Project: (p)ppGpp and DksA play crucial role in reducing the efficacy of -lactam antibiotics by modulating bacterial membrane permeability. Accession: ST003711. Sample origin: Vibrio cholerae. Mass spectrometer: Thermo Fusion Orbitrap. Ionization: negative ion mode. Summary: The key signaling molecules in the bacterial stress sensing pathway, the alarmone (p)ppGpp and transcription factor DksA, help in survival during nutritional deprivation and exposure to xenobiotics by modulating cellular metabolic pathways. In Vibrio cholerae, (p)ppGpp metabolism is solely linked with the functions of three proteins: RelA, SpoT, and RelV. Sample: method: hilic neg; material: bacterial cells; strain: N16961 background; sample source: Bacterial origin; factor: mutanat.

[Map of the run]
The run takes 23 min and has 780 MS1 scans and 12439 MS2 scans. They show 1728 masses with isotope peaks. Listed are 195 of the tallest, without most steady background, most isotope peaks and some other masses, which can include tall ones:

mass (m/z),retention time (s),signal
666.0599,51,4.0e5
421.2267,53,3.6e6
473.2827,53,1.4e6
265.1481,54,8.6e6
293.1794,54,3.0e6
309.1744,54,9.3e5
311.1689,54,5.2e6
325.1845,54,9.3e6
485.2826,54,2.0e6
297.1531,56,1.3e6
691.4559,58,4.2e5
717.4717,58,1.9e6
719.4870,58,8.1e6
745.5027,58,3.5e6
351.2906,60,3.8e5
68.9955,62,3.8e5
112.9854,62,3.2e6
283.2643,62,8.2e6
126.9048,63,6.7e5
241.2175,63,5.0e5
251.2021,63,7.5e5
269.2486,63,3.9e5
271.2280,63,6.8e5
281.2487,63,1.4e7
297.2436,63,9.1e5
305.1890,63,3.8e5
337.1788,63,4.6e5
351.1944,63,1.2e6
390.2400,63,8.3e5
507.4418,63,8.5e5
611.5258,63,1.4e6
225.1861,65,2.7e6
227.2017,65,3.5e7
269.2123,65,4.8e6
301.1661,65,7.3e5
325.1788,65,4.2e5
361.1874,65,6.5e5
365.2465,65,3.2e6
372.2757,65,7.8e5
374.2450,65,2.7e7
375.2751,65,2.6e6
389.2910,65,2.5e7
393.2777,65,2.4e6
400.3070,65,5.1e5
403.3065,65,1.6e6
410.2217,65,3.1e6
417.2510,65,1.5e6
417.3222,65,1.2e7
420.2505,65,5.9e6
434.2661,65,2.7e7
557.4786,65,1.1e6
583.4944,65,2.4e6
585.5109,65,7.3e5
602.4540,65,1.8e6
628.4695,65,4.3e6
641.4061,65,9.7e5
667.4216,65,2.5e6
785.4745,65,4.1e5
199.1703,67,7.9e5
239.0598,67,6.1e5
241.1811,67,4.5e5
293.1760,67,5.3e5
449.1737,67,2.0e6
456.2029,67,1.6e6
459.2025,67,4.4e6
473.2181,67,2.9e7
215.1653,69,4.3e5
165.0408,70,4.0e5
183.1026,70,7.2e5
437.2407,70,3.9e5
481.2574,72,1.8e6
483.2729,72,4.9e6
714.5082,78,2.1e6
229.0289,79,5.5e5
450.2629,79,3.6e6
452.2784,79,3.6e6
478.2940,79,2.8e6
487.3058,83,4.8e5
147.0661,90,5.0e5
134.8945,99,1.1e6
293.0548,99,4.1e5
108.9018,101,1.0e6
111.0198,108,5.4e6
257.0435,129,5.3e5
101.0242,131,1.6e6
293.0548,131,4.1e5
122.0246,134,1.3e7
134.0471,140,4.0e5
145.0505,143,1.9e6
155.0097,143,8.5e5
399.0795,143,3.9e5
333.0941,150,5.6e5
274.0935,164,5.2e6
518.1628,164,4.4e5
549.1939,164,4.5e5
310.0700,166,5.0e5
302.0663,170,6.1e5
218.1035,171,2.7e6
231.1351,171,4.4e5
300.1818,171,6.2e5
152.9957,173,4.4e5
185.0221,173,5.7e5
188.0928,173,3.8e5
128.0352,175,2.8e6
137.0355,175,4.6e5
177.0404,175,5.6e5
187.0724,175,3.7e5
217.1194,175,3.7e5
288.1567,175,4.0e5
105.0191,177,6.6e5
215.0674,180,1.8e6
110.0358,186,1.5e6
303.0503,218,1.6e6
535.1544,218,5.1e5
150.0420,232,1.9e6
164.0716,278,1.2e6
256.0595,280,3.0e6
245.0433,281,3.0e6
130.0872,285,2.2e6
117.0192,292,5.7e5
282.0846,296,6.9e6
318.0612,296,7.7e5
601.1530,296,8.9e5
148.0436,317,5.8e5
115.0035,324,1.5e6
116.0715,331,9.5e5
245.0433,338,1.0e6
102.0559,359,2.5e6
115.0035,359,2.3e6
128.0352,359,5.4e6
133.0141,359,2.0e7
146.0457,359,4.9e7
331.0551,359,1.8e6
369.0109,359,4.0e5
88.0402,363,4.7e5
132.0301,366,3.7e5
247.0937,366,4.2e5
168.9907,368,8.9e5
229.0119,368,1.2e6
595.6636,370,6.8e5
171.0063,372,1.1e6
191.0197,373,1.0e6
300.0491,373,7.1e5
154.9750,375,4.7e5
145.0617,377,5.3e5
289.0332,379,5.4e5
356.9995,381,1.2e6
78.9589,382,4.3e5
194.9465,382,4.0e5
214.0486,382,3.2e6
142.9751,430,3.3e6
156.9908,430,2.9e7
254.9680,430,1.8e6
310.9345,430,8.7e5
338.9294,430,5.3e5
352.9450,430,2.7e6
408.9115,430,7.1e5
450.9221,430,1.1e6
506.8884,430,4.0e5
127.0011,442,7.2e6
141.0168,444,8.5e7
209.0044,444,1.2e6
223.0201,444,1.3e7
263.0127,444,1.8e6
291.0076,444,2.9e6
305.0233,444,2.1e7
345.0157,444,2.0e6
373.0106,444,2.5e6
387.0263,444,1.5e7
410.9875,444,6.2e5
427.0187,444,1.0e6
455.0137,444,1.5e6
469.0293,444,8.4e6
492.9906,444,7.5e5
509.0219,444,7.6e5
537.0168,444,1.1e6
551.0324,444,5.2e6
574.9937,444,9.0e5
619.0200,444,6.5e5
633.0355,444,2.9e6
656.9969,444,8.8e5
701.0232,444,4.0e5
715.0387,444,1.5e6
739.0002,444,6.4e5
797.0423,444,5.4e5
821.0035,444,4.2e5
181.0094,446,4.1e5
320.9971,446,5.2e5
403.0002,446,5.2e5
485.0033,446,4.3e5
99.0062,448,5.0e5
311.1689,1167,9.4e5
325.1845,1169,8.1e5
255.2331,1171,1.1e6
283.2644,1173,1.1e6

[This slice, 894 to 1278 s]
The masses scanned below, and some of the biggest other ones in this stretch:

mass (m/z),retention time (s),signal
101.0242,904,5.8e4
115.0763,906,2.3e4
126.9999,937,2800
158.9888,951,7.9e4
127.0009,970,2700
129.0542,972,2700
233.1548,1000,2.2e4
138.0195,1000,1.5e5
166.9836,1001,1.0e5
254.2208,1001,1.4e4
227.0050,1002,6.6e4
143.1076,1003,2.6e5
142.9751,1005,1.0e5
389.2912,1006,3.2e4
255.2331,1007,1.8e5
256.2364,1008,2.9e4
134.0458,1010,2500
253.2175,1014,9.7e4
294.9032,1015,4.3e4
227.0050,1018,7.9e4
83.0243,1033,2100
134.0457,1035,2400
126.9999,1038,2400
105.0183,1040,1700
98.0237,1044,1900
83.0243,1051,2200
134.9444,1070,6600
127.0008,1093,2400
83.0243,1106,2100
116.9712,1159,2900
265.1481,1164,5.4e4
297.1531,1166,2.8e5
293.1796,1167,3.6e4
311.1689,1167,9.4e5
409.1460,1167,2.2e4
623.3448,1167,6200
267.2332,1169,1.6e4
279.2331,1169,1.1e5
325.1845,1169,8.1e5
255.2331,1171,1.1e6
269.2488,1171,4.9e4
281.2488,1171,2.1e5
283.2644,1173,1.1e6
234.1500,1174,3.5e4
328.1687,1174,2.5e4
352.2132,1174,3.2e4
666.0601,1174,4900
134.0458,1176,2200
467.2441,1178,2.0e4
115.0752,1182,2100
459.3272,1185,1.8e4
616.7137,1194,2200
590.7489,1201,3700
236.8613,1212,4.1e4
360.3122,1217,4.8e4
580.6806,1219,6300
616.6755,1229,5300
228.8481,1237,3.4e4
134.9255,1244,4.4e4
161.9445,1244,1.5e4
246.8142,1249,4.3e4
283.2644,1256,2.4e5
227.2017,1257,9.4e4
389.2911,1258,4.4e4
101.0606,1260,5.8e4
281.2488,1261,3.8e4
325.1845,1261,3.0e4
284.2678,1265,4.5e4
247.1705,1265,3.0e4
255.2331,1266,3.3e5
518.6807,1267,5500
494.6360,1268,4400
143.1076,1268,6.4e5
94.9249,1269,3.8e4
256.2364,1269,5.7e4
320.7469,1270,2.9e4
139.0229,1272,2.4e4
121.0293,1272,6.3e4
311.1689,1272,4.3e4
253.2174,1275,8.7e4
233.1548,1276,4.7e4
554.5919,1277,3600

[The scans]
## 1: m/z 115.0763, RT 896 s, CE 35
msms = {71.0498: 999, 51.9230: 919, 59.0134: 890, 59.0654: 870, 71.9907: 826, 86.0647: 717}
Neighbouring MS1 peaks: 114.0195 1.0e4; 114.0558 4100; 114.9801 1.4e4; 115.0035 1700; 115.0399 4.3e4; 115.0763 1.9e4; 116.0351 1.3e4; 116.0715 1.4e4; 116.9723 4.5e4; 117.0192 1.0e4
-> The ion is C6H11O2-. Some main peaks are unassigned, so the spectrum may be mixed. The spectrum may be mixed.

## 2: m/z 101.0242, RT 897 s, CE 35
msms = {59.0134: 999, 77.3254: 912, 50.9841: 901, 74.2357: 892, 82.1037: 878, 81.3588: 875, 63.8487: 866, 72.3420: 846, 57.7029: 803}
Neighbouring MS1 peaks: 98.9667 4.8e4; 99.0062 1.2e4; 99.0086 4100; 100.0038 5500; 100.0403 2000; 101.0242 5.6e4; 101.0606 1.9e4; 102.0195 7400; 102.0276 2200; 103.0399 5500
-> The ion is C4H5O3-. This scan alone may not settle the call. Some main peaks are unassigned, so the spectrum may be mixed.

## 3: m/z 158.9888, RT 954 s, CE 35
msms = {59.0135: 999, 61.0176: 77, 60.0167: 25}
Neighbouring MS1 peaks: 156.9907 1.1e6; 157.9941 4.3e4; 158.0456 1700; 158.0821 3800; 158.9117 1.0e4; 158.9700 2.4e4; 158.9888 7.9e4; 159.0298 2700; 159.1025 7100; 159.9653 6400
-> Ranked ion formulas (unconfirmed): C3H8ClO3S-, score 0.11. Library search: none.

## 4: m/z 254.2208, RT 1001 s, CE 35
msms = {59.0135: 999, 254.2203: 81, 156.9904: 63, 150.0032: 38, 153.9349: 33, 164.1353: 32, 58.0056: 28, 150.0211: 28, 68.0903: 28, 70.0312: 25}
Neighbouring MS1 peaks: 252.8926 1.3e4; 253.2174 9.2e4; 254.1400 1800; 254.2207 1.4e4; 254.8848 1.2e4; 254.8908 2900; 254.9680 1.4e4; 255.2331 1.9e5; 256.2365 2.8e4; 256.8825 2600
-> Tentative composition C16H29O2-. What was isolated is the M+1 isotope of that ion. (p = 0.86) The spectrum may be mixed.

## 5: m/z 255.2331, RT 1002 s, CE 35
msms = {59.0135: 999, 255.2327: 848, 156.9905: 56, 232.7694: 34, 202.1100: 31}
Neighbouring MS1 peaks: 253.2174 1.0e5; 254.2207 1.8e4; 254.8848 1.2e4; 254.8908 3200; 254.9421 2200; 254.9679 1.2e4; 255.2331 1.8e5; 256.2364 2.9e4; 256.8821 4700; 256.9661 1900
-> C16H31O2-; most likely C16H32O2 as [M-H]-. No structure assigned. (p = 0.73).
Assigned peaks:
- 255.2327 C16H31O2- precursor
- 59.0135 C2H3O2- (C14H28 lost)
Chance of each structure for C16H32O2 [M-H]-:
- Tetradecyl acetate, CCCCCCCCCCCCCCOC(C)=O: 22%
- something else: 78%

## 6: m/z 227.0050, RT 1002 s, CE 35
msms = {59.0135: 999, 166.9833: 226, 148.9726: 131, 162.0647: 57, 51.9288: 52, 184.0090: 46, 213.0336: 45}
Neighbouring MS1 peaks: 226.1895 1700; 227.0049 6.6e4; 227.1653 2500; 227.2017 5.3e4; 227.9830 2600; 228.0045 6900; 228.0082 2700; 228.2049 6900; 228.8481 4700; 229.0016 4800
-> Losses from the precursor: C2H4O2 to 166.9833. Ranked ion formulas (unconfirmed): C6H11O5S2-, score 0.13. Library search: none.

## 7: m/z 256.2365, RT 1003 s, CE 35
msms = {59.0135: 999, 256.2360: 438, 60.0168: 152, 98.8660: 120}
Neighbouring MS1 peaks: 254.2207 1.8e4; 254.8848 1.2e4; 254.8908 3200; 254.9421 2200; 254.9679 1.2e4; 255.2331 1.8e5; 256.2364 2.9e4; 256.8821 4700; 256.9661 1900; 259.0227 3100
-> The ion is C16H31O2-. What was isolated is the M+1 isotope of that ion. (p = 0.98)

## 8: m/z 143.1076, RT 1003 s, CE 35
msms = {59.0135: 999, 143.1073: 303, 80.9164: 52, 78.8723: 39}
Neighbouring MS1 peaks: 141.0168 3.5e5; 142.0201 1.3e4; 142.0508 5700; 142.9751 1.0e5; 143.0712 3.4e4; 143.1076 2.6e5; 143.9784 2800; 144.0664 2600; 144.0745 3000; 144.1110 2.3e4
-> C8H15O2-; most likely C8H16O2 as [M-H]-. No structure assigned. (p = 0.77).
Assigned peaks:
- 143.1073 C8H15O2- precursor
- 59.0135 C2H3O2- (C6H12 lost)
Chance of each structure for C8H16O2 [M-H]-:
- Hexyl acetate, CCCCCCOC(C)=O: 25%
- something else: 75%

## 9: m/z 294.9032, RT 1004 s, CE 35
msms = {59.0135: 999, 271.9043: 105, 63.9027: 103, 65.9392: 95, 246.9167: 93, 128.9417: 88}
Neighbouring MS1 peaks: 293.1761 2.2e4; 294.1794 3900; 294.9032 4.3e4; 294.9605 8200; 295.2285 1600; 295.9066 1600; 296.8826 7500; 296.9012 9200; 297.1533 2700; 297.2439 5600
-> Reads as inorganic or metal-containing ion. (p = 0.65)

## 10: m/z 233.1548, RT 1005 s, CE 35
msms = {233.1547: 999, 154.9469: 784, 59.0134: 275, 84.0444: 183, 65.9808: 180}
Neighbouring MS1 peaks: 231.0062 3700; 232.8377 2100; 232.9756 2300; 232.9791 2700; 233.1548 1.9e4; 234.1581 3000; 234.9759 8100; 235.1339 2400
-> Tentative composition C15H21O2-.

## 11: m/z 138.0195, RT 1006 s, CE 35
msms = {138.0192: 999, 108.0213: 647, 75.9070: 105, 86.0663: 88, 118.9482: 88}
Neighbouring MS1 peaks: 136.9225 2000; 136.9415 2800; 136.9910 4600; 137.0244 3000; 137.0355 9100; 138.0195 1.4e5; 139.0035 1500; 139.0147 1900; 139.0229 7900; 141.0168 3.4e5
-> C6H4NO3-; most likely C6H5NO3 as [M-H]-. No structure assigned.

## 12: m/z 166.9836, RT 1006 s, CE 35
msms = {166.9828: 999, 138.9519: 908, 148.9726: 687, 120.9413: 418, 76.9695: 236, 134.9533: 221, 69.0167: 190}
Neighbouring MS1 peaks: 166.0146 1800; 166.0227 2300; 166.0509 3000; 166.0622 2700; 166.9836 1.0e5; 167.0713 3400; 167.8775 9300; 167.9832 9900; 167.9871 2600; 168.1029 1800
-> Reads as inorganic or metal-containing ion. (p = 0.80)

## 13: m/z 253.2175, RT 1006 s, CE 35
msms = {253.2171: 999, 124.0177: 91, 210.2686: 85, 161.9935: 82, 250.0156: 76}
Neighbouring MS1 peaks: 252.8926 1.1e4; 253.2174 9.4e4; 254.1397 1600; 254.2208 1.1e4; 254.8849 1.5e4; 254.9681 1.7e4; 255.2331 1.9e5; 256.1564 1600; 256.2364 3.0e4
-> Tentative composition C16H29O2-.

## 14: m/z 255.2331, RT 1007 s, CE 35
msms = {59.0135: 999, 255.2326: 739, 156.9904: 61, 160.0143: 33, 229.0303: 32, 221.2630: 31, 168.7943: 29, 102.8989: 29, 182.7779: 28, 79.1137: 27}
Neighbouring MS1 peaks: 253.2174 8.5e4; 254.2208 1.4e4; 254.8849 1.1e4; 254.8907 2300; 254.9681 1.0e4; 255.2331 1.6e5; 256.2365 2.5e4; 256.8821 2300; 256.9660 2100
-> C16H31O2-; most likely C16H32O2 as [M-H]-. No structure assigned. (p = 0.87).
Assigned peaks:
- 255.2326 C16H31O2- precursor
- 59.0135 C2H3O2- (C14H28 lost)

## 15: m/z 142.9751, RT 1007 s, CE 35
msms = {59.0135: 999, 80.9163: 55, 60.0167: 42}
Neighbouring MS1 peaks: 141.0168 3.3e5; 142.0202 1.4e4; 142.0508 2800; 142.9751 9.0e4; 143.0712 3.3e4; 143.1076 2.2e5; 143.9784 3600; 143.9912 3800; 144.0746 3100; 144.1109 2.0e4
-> Tentative composition C2H4ClO5-. This ion alone may not settle the call. (p = 0.81) The spectrum may be mixed.

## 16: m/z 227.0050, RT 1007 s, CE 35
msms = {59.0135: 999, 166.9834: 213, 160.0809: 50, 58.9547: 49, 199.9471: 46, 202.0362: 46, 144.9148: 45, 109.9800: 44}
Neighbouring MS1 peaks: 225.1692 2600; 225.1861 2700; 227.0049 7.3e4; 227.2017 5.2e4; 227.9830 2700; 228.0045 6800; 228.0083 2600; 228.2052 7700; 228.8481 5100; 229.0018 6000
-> Losses from the precursor: C2H4O2 to 166.9834. Ranked ion formulas (unconfirmed): C8H8N2O2PS-, score 0.17; C6H11O5S2-, score 0.13. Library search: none.

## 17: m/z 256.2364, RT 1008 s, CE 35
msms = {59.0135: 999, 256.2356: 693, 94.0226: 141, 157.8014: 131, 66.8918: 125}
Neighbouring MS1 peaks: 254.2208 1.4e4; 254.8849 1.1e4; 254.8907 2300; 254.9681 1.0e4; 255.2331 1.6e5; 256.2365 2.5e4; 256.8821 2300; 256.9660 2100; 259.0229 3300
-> The ion is C16H31O2-. What was isolated is the M+1 isotope of that ion. (p = 0.97)

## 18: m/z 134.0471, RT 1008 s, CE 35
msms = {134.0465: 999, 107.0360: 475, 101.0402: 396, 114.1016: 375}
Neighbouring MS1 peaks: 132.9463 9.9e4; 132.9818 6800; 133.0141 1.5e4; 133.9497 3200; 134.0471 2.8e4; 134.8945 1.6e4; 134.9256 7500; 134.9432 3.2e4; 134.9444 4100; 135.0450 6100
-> Tentative composition C5H4N5-.

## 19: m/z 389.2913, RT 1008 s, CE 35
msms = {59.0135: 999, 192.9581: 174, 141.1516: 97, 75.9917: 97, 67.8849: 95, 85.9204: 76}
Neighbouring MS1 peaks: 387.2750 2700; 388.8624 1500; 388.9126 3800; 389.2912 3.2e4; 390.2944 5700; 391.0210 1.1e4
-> Tentative composition C21H41O6-. (p = 0.58).
Assigned peaks:
- 59.0135 C2H3O2-

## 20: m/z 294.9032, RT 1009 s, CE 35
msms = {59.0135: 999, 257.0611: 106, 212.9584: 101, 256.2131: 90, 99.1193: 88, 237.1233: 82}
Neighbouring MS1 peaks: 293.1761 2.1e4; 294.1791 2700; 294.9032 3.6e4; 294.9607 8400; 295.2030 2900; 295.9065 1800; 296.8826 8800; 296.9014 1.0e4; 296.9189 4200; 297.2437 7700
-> Likely salt cluster ion: C4H6O8ClK2-. This scan alone may not settle the call. (p = 0.95)

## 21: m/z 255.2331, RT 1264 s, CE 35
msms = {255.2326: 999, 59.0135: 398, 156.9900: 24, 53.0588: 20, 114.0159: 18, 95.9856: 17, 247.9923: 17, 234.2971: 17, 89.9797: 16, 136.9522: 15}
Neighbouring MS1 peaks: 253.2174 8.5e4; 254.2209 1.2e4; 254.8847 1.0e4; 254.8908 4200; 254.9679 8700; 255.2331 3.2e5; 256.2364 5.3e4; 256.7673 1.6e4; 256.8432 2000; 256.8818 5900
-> C16H31O2-; most likely C16H32O2 as [M-H]-. No structure assigned. (p = 0.80).
Assigned peaks:
- 255.2326 C16H31O2- precursor
- 59.0135 C2H3O2- (C14H28 lost)
Chance of each structure for C16H32O2 [M-H]-:
- Tetradecyl acetate, CCCCCCCCCCCCCCOC(C)=O: 10%
- tetradecan-2-yl acetate, CCCCCCCCCCCCC(C)OC(C)=O: 4%
- something else: 86%

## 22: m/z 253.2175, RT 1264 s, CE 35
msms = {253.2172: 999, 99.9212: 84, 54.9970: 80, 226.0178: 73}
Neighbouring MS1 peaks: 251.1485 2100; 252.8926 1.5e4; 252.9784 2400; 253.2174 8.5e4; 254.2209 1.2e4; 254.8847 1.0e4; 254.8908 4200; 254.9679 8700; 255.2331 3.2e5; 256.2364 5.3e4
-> Tentative composition C16H29O2-.

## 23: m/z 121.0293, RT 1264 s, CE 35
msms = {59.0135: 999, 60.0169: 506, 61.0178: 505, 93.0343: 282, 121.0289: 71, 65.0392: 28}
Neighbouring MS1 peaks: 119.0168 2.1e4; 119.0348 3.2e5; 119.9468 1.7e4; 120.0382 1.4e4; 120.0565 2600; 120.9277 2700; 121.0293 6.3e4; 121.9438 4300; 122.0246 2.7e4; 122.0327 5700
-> C7H5O2-; most likely C7H6O2 as [M-H]-. No structure assigned.

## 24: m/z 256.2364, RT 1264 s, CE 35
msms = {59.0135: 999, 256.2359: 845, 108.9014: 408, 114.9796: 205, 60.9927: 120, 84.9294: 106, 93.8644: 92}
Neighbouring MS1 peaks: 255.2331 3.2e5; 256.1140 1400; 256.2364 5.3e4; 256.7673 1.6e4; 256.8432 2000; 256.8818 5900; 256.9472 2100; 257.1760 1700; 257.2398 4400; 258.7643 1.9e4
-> The ion is C16H31O2-. What was isolated is the M+1 isotope of that ion. (p = 0.91)

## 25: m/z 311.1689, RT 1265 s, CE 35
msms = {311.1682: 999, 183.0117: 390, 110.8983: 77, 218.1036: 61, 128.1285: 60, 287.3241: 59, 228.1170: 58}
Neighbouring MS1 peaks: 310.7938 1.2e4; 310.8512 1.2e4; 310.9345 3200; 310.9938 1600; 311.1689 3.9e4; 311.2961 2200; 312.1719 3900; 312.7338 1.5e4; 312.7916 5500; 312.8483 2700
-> Tentative composition C17H27O3S-. (p = 0.54).
Assigned peaks:
- 311.1682 C17H27O3S- precursor
- 183.0117 C8H7O3S- (C9H20 lost)
Chance of each structure for C17H28O3S [M-H]-:
- C11-LAS, CCCCCCC(CCCC)c1ccc(S(=O)(=O)O)cc1: 11%
- 4-undecan-3-ylbenzenesulfonic acid, CCCCCCCCC(CC)c1ccc(S(=O)(=O)O)cc1: 3%
- something else: 86%

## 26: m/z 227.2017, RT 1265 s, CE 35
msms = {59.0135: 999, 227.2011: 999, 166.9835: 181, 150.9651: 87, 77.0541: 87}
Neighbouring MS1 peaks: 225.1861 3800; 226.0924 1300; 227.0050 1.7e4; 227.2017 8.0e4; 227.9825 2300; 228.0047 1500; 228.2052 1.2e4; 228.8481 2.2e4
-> C14H27O2-; most likely C14H28O2 as [M-H]-. No structure assigned. (p = 0.76).
Assigned peaks:
- 227.2011 C14H27O2- precursor
- 59.0135 C2H3O2- (C12H24 lost)
Chance of each structure for C14H28O2 [M-H]-:
- Dodecyl acetate, CCCCCCCCCCCCOC(C)=O: 25%
- something else: 75%

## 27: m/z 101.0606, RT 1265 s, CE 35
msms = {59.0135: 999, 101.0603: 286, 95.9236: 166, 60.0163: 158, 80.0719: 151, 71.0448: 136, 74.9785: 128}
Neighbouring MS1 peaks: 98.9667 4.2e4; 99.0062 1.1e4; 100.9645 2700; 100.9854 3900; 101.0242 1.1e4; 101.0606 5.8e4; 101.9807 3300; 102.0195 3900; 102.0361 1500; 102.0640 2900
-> C5H9O2-; most likely C5H10O2 as [M-H]-. No structure assigned. This scan alone may not settle the call. (p = 0.77).
Assigned peaks:
- 101.0603 C5H9O2- precursor
- 59.0135 C2H3O2- (C3H6 lost)

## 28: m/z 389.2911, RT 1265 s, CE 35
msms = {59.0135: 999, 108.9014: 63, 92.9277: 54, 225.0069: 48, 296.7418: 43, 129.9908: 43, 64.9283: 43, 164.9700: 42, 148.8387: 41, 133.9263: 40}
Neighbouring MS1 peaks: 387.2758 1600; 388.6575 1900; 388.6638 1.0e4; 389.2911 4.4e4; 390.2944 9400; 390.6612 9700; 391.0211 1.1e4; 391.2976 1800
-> Tentative composition C21H41O6-. (p = 0.80).
Assigned peaks:
- 59.0135 C2H3O2-

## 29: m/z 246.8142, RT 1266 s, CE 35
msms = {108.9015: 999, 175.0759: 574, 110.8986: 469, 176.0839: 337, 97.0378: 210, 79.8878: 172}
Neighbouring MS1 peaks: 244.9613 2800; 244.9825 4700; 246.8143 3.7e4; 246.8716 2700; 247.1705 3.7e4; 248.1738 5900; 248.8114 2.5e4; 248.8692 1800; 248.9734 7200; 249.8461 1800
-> Reads as inorganic or metal-containing ion. This scan alone may not settle the call. (p = 0.78) The spectrum may be mixed.

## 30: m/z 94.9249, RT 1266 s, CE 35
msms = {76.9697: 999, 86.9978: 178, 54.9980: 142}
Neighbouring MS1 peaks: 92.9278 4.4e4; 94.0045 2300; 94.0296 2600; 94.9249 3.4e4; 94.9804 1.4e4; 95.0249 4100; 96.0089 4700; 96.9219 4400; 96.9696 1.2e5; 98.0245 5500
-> Reads as inorganic or metal-containing ion. This scan alone may not settle the call. (p = 0.78)

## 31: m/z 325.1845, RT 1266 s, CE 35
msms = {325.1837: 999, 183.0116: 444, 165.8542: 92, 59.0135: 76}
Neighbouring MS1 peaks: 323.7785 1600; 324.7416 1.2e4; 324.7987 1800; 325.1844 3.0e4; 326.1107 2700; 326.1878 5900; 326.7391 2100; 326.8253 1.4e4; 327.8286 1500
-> C18H29O3S-; most likely C18H30O3S as [M-H]-. No structure assigned. (p = 0.93). Likely class: Benzene and substituted derivatives. This scan alone may not settle the call.
Assigned peaks:
- 325.1837 C18H29O3S- precursor
- 183.0116 C8H7O3S- (C10H22 lost)
- 59.0135 C2H3O2-
Chance of each structure for C18H30O3S [M-H]-:
- 4-dodecan-3-ylbenzenesulfonic acid, CCCCCCCCCC(CC)c1ccc(S(=O)(=O)O)cc1: 15%
- 4-dodecan-2-ylbenzenesulfonic acid, CCCCCCCCCCC(C)c1ccc(S(=O)(=O)O)cc1: 10%
- Dodecylbenzenesulfonic acid, CCCCCCCCCCCCc1ccc(S(=O)(=O)O)cc1: 10%
- 4-dodecan-4-ylbenzenesulfonic acid, CCCCCCCCC(CCC)c1ccc(S(=O)(=O)O)cc1: 3%
- 4-dodecan-5-ylbenzenesulfonic acid, CCCCCCCC(CCCC)c1ccc(S(=O)(=O)O)cc1: 3%
- something else: 59%

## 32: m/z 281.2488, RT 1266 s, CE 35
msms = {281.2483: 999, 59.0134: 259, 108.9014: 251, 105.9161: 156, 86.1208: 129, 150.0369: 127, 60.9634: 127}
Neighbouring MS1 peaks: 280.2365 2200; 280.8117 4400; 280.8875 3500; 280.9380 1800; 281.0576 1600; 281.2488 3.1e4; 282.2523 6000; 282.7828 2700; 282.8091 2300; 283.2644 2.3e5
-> Tentative composition C18H33O2-. This scan alone may not settle the call.

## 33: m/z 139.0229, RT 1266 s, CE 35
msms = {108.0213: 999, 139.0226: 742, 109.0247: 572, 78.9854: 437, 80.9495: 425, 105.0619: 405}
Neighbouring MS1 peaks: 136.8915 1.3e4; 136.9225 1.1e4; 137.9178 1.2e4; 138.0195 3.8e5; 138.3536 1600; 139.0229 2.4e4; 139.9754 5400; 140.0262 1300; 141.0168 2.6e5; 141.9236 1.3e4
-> The ion is C6H4NO3-. What was isolated is the M+1 isotope of that ion.

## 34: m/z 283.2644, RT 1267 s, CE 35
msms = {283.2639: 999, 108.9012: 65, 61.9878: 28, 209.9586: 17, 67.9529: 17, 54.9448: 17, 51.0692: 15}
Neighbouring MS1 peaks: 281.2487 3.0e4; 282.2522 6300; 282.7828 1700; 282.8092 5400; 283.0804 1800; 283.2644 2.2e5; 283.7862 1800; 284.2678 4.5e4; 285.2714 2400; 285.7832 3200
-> Tentative composition C18H35O2-.

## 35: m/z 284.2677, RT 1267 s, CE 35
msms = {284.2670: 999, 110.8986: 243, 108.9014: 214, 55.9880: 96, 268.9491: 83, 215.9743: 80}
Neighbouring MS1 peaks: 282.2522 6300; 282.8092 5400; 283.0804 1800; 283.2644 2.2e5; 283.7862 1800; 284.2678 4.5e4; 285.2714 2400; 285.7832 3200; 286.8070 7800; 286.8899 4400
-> Tentative composition C18H35O2-. What was isolated is the M+1 isotope of that ion.

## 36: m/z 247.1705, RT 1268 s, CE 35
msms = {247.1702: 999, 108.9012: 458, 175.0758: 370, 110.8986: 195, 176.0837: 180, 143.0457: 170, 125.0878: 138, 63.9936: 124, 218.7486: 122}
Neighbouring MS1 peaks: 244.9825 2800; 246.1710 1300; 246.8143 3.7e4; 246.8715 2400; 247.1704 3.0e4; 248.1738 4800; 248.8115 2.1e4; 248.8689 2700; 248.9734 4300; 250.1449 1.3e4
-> Tentative composition C16H23O2-. The spectrum may be mixed.

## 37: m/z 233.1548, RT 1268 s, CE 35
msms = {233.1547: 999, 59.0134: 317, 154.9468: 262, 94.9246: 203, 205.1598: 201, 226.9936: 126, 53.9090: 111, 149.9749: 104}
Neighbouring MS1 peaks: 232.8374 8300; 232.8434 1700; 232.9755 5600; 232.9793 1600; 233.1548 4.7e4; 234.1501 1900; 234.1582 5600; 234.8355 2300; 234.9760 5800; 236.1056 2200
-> Tentative composition C15H21O2-. This scan alone may not settle the call.

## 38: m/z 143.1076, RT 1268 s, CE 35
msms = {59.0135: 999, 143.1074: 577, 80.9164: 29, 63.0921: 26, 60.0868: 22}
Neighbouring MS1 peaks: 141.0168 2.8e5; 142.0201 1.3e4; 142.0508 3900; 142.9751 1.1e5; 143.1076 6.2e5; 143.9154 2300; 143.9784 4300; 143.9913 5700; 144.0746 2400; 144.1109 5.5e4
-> C8H15O2-; most likely C8H16O2 as [M-H]-. No structure assigned. (p = 0.77).
Assigned peaks:
- 143.1074 C8H15O2- precursor
- 59.0135 C2H3O2- (C6H12 lost)
Chance of each structure for C8H16O2 [M-H]-:
- Hexyl acetate, CCCCCCOC(C)=O: 25%
- something else: 75%

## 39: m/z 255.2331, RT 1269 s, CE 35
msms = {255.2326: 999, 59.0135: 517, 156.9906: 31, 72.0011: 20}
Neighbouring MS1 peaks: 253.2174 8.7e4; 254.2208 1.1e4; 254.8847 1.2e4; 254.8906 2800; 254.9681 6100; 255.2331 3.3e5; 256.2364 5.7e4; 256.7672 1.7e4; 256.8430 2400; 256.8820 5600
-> C16H31O2-; most likely C16H32O2 as [M-H]-. No structure assigned. (p = 0.75).
Assigned peaks:
- 255.2326 C16H31O2- precursor
- 59.0135 C2H3O2- (C14H28 lost)
Chance of each structure for C16H32O2 [M-H]-:
- tetradecan-2-yl acetate, CCCCCCCCCCCCC(C)OC(C)=O: 8%
- Tetradecyl acetate, CCCCCCCCCCCCCCOC(C)=O: 6%
- tetradecan-6-yl acetate, CCCCCCCCC(CCCCC)OC(C)=O: 6%
- tetradecan-7-yl acetate, CCCCCCCC(CCCCCC)OC(C)=O: 5%
- something else: 75%

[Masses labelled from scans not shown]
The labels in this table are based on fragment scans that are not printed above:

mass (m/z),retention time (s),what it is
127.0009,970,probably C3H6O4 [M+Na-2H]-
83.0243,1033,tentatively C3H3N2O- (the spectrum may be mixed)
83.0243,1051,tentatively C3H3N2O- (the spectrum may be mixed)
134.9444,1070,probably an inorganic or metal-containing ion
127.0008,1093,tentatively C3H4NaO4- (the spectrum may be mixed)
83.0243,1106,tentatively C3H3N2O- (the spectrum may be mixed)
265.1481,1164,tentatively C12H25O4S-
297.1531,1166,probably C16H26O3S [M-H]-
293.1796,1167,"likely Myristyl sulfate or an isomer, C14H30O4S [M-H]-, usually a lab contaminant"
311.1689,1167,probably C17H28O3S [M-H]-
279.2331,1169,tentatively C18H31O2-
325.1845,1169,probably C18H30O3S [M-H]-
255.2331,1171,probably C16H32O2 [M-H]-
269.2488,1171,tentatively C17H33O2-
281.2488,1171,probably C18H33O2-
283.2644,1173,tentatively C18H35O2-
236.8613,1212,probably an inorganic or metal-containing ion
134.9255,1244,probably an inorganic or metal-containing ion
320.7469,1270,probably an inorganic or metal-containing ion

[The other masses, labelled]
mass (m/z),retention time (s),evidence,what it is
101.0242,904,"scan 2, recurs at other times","probably C4H5O3- (the spectrum may be mixed) (perhaps background, or a peak's tail)"
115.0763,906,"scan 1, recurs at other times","probably C6H11O2- (the spectrum may be mixed) (perhaps background, or a peak's tail)"
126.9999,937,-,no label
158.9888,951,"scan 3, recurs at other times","no label (perhaps background, or a peak's tail)"
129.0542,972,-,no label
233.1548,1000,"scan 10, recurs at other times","tentatively C15H21O2- (perhaps background, or a peak's tail)"
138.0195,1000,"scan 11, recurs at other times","probably C6H5NO3 [M-H]- (perhaps background, or a peak's tail)"
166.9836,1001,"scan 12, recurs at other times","probably an inorganic or metal-containing ion (perhaps background, or a peak's tail)"
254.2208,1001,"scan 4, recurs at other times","perhaps an isotope peak of C16H29O2- (perhaps background, or a peak's tail)"
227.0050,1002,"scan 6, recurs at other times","no label (perhaps background, or a peak's tail)"
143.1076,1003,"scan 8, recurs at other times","probably C8H16O2 [M-H]- (perhaps background, or a peak's tail)"
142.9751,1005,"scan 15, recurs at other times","tentatively C2H4ClO5- (the spectrum may be mixed) (perhaps background, or a peak's tail)"
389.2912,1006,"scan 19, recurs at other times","tentatively C21H41O6- (perhaps background, or a peak's tail)"
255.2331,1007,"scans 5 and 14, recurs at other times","probably C16H32O2 [M-H]- (perhaps background, or a peak's tail)"
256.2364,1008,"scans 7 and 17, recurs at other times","perhaps an isotope peak of C16H31O2- (perhaps background, or a peak's tail)"
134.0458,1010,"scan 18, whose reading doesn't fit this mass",no label
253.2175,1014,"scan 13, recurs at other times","tentatively C16H29O2- (perhaps background, or a peak's tail)"
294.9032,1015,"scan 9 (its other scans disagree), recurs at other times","probably an inorganic or metal-containing ion (perhaps background, or a peak's tail)"
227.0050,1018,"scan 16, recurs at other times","no label (perhaps background, or a peak's tail)"
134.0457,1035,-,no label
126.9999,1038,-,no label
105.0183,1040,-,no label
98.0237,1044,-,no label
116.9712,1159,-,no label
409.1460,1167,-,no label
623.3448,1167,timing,probably [2M-H]- of the molecule that gives 311.1689 (C17H28O3S)
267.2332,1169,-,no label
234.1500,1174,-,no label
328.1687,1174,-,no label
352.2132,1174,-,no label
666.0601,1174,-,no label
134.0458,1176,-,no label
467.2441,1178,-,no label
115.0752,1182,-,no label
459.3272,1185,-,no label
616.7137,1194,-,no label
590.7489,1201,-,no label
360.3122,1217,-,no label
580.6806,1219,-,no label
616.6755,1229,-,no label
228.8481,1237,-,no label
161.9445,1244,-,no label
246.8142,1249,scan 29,probably an inorganic or metal-containing ion
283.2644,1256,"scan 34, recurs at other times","tentatively C18H35O2- (perhaps background, or a peak's tail)"
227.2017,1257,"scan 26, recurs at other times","probably C14H28O2 [M-H]- (perhaps background, or a peak's tail)"
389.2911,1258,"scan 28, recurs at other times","tentatively C21H41O6- (perhaps background, or a peak's tail)"
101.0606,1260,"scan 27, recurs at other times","probably C5H10O2 [M-H]- (perhaps background, or a peak's tail)"
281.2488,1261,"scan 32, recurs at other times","tentatively C18H33O2- (perhaps background, or a peak's tail)"
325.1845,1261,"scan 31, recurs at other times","probably C18H30O3S [M-H]- (perhaps background, or a peak's tail)"
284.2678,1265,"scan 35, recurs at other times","perhaps an isotope peak of C18H35O2- (perhaps background, or a peak's tail)"
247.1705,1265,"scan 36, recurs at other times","tentatively C16H23O2- (the spectrum may be mixed) (perhaps background, or a peak's tail)"
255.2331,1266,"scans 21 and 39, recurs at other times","probably C16H32O2 [M-H]- (perhaps background, or a peak's tail)"
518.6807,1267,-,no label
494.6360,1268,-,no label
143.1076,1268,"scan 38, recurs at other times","probably C8H16O2 [M-H]- (perhaps background, or a peak's tail)"
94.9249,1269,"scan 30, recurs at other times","probably an inorganic or metal-containing ion (perhaps background, or a peak's tail)"
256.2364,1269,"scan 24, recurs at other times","perhaps an isotope peak of C16H31O2- (perhaps background, or a peak's tail)"
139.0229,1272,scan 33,perhaps an isotope peak of C6H4NO3-
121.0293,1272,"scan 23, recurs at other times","probably C7H6O2 [M-H]- (perhaps background, or a peak's tail)"
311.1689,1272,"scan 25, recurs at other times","tentatively C17H27O3S- (perhaps background, or a peak's tail)"
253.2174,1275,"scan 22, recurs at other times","tentatively C16H29O2- (perhaps background, or a peak's tail)"
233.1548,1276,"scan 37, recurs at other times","tentatively C15H21O2- (perhaps background, or a peak's tail)"
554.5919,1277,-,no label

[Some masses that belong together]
- At 1167 s, 2 masses probably come from one molecule, C17H28O3S: 311.1689 [M-H]- and 623.3448 [2M-H]-.